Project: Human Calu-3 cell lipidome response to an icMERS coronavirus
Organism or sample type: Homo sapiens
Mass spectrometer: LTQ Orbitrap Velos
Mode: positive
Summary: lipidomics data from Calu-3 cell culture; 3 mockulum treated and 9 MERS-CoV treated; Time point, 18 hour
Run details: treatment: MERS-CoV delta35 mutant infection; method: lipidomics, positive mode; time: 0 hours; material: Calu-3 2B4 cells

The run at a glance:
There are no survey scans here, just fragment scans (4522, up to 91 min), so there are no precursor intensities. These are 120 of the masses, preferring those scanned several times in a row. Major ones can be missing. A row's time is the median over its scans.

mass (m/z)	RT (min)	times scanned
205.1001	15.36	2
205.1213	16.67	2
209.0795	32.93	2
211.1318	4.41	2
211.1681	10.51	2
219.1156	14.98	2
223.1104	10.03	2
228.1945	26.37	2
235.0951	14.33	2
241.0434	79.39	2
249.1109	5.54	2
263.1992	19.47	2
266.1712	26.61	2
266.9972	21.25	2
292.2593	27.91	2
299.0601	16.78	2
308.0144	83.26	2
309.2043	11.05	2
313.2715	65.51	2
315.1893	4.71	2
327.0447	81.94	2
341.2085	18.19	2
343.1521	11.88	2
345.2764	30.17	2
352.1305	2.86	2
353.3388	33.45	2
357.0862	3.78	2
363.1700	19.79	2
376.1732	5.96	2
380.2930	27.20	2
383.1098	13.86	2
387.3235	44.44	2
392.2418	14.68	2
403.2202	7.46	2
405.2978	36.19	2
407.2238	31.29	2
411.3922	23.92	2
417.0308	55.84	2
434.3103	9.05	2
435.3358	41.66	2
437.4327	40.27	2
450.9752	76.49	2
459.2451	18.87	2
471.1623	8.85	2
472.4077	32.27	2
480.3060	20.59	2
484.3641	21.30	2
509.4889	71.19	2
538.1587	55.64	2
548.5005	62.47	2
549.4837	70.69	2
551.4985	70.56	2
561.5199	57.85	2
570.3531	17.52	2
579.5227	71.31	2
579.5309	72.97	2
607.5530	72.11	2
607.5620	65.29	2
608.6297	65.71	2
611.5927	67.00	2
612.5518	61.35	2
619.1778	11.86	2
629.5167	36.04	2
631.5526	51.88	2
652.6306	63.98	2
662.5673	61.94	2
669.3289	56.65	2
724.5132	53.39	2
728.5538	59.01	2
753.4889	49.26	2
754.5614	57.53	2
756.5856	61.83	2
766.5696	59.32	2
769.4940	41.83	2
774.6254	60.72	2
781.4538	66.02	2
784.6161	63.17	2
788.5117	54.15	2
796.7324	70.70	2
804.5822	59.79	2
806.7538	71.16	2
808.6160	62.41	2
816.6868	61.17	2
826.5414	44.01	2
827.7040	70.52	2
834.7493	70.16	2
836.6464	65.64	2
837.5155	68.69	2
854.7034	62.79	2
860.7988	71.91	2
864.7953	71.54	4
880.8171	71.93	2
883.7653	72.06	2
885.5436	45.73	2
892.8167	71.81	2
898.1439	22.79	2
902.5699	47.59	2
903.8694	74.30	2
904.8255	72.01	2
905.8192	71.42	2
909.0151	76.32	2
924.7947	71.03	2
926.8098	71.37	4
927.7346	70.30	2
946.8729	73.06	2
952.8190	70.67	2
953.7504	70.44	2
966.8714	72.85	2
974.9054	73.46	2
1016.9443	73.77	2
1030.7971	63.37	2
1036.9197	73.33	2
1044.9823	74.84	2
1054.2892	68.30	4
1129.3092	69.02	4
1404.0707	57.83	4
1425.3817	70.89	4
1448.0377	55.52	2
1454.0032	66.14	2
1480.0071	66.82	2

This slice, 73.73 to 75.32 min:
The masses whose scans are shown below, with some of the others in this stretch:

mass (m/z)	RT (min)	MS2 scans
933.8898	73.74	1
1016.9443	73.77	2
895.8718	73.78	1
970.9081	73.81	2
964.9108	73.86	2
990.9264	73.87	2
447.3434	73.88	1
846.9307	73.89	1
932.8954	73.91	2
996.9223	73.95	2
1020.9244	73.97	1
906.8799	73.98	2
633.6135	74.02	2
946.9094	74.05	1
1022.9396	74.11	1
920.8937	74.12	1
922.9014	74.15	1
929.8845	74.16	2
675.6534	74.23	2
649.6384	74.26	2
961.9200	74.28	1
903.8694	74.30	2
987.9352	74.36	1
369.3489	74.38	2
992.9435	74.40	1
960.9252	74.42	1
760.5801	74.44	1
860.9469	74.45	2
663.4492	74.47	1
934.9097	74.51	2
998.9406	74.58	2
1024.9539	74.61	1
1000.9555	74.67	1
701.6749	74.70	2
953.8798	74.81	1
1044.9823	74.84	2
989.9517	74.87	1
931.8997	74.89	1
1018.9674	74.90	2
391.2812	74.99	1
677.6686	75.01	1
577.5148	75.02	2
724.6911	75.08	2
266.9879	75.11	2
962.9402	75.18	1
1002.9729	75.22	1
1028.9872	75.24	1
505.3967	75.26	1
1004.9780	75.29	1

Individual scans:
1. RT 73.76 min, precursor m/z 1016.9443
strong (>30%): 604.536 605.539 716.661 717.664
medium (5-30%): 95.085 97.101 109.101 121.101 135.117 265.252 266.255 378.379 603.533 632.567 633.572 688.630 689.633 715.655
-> Ion formula probably C65H124NO6+. What was isolated is the M+2 isotope of that ion.

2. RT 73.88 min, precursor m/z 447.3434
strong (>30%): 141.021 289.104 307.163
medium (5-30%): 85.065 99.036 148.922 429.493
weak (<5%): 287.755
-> Ion formula probably C28H47O4+. A better scan would help confirm this. Some main peaks are unassigned, so the spectrum may be mixed.

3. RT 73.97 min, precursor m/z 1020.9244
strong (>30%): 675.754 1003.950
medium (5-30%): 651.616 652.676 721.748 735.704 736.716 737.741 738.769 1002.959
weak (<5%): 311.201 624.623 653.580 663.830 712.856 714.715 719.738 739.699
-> Ion formula probably C67H122NO5+. A better scan would help confirm this.

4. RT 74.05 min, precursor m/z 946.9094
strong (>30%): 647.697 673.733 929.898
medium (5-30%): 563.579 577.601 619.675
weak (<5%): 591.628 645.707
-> Ion formula probably C61H120NO5+. A better scan would help confirm this.

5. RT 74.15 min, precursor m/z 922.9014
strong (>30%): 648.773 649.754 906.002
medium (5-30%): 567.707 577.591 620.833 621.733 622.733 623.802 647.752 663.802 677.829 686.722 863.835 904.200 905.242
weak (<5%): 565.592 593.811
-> Ion formula probably C59H118NO5+. What was isolated is the M+2 isotope of that ion.

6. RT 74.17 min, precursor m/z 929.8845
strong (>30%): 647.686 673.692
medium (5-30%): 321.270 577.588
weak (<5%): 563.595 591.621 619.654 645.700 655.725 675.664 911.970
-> Ion formula probably C61H117O5+. A better scan would help confirm this.

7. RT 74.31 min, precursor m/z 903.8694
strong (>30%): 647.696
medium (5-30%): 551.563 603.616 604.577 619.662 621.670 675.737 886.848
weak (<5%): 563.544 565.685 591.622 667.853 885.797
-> Ion formula probably C59H115O5+. A better scan would help confirm this.

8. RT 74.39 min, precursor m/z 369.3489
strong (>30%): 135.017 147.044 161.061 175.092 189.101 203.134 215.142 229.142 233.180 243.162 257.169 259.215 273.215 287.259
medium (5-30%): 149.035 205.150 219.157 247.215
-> Composition C27H45+; not identified further. A better scan would help confirm this. Some main peaks are unassigned, so the spectrum may be mixed.

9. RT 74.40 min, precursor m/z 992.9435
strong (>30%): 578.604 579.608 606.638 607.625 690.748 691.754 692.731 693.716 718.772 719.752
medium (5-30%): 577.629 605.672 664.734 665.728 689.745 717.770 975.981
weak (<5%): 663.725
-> Ion formula probably C63H124NO6+. What was isolated is the M+2 isotope of that ion.

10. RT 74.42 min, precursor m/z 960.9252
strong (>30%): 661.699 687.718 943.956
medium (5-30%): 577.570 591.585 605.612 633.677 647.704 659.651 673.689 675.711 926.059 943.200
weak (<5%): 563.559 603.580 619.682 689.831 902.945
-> Ion formula probably C62H122NO5+. A better scan would help confirm this.

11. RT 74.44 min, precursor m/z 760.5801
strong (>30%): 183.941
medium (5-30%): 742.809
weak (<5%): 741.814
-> Ion formula probably C42H83NO8P+. A better scan would help confirm this.

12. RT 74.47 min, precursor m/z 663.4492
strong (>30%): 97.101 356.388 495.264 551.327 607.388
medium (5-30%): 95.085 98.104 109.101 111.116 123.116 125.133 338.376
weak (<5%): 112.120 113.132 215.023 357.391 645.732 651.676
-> [M+H]+ of C42H63O4P; best candidate, uncertain: Tris(2,4-di-tert-butylphenyl)phosphate, CC(C)(C)c1ccc(OP(=O)(Oc2ccc(C(C)(C)C)cc2C(C)(C)C)Oc2ccc(C(C)(C)C)cc2C(C)(C)C)c(C(C)(C)C)c1.
Assigned peaks: m/z 95.085 C7H11+ | m/z 97.101 C7H13+ | m/z 109.101 C8H13+ | m/z 111.116 C8H15+ | m/z 113.132 C8H17+ | m/z 123.116 C9H15+ | m/z 125.133 C9H17+ | m/z 495.264 C30H40O4P+ | m/z 551.327 C34H48O4P+ | m/z 607.388 C38H56O4P+ loss of C4H8
Candidates for C42H63O4P [M+H]+, with the chance of each: Tris(2,4-di-tert-butylphenyl)phosphate, CC(C)(C)c1ccc(OP(=O)(Oc2ccc(C(C)(C)C)cc2C(C)(C)C)Oc2ccc(C(C)(C)C)cc2C(C)(C)C)c(C(C)(C)C)c1, p=0.62 | other, p=0.38

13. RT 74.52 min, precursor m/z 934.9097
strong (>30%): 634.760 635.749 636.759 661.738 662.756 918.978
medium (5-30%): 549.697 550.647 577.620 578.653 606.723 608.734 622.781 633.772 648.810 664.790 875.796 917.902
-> Ion formula probably C60H120NO5+. A better scan would help confirm this.

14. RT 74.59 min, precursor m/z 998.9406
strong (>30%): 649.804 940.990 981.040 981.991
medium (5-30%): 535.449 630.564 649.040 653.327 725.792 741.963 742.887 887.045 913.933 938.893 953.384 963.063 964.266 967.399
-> Ion formula probably C65H124NO5+. A better scan would help confirm this.

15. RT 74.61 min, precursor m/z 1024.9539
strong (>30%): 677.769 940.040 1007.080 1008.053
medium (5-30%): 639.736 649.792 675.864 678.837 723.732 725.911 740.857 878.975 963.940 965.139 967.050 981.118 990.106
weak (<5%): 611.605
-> Ion formula probably C67H126NO5+. A better scan would help confirm this.

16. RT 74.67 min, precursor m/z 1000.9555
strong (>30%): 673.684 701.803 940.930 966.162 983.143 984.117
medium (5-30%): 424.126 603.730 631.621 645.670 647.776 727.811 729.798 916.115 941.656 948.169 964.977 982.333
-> Ion formula probably C65H126NO5+. A better scan would help confirm this.

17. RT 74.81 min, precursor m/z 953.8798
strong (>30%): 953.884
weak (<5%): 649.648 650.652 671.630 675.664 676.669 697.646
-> Ion formula probably C61H118NaO5+.
Assigned peaks: m/z 649.648 C43H85O3+ | m/z 675.664 C45H87O3+ | m/z 697.646 C45H86NaO3+ | m/z 953.884 C61H118NaO5+ (precursor)

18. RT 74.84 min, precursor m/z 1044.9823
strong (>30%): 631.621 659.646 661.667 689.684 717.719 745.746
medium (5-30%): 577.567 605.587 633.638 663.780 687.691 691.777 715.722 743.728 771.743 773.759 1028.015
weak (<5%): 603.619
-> Ion formula probably C67H130NO6+. A better scan would help confirm this.

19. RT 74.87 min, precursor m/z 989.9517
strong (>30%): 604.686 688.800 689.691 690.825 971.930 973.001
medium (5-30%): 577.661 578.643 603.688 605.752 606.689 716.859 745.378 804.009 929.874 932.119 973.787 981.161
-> Ion formula probably C63H125N2O5+. This ion alone may not settle the call.

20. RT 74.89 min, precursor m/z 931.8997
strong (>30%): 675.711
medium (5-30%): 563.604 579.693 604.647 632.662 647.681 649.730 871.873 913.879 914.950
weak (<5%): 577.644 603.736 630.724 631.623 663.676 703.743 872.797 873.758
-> Ion formula probably C61H119O5+. A better scan would help confirm this. Some main peaks are unassigned, so the spectrum may be mixed.

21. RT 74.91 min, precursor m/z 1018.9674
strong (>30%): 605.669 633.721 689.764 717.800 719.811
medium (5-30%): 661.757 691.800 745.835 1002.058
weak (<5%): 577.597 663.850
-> Ion formula probably C65H128NO6+. A better scan would help confirm this.

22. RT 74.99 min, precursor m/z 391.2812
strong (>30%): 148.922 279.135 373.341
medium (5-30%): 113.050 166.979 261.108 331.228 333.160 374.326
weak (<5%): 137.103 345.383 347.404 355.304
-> Ion formula probably C24H39O4+. A better scan would help confirm this. Some main peaks are unassigned, so the spectrum may be mixed.

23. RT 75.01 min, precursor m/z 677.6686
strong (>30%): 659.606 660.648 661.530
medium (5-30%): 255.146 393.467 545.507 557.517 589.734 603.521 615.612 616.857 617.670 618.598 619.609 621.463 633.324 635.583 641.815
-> Reads as inorganic or metal-containing ion.

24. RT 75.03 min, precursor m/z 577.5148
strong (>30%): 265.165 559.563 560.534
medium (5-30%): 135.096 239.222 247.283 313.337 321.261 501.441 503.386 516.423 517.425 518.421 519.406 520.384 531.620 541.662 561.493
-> Composition C37H69O4+; not identified further. A better scan would help confirm this.

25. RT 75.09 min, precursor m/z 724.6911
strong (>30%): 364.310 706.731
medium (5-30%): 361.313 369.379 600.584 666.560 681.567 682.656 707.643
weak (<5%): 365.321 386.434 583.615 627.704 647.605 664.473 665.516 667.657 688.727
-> Ion formula probably C49H90NO2+. A better scan would help confirm this.

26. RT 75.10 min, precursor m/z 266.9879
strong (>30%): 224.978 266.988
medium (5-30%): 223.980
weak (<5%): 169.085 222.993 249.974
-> Reads as inorganic or metal-containing ion.

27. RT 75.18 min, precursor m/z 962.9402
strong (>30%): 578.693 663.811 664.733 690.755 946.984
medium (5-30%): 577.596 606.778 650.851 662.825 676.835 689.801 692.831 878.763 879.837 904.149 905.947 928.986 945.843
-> Ion formula probably C62H124NO5+. A better scan would help confirm this.

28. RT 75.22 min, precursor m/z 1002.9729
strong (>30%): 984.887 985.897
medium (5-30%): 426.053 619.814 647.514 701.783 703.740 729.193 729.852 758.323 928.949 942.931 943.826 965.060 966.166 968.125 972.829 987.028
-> Ion formula probably C65H128NO5+. A better scan would help confirm this.

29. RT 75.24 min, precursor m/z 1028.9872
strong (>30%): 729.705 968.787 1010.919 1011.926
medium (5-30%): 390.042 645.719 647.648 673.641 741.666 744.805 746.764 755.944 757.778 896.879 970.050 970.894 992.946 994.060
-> Ion formula probably C67H130NO5+. A better scan would help confirm this.

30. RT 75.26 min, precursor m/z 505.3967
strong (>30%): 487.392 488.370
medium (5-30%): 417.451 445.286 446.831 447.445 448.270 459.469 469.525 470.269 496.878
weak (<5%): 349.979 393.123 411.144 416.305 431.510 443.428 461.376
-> Ion formula probably C30H53N2O4+.

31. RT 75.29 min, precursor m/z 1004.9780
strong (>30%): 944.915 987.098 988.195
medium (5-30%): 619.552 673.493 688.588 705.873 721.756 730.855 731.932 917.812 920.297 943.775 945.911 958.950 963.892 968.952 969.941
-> Ion formula probably C65H128NO5+. What was isolated is the M+2 isotope of that ion.

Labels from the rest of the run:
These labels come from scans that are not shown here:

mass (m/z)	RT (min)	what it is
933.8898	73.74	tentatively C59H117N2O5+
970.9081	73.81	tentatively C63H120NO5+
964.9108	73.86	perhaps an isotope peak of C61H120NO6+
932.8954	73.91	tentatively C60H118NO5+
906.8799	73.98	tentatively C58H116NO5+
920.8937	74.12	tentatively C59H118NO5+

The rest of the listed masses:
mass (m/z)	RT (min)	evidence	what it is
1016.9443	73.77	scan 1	perhaps an isotope peak of C65H124NO6+
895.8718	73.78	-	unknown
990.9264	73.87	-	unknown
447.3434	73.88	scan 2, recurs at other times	tentatively C28H47O4+ (the spectrum may be mixed) (perhaps background, or a peak's tail)
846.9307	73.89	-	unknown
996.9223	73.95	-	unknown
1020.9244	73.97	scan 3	tentatively C67H122NO5+
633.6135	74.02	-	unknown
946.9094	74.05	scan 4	tentatively C61H120NO5+
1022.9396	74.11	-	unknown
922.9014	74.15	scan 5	perhaps an isotope peak of C59H118NO5+
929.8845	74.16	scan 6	tentatively C61H117O5+
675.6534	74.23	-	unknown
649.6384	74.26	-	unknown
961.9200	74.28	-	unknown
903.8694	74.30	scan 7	tentatively C59H115O5+
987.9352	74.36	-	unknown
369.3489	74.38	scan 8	probably C27H45+ (the spectrum may be mixed)
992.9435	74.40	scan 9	perhaps an isotope peak of C63H124NO6+
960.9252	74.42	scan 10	tentatively C62H122NO5+
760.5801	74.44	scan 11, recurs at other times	tentatively C42H83NO8P+ (perhaps background, or a peak's tail)
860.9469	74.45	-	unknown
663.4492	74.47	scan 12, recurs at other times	tentatively Tris(2,4-di-tert-butylphenyl)phosphate, C42H63O4P [M+H]+, usually a lab contaminant (perhaps background, or a peak's tail)
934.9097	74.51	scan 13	tentatively C60H120NO5+
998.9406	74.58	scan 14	tentatively C65H124NO5+
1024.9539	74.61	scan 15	tentatively C67H126NO5+
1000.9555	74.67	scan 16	tentatively C65H126NO5+
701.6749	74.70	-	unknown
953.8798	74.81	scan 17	tentatively C61H118NaO5+
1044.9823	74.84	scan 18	tentatively C67H130NO6+
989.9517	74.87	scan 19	tentatively C63H125N2O5+
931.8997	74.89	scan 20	tentatively C61H119O5+ (the spectrum may be mixed)
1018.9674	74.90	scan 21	tentatively C65H128NO6+
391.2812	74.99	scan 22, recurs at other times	tentatively C24H39O4+ (the spectrum may be mixed) (perhaps background, or a peak's tail)
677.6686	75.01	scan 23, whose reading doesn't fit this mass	unknown
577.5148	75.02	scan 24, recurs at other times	probably C37H69O4+ (perhaps background, or a peak's tail)
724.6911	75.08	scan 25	tentatively C49H90NO2+
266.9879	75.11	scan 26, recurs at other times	probably an inorganic or metal-containing ion (perhaps background, or a peak's tail)
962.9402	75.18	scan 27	tentatively C62H124NO5+
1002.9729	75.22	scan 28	tentatively C65H128NO5+
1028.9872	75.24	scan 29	tentatively C67H130NO5+
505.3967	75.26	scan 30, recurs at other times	tentatively C30H53N2O4+ (perhaps background, or a peak's tail)
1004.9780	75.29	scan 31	perhaps an isotope peak of C65H128NO5+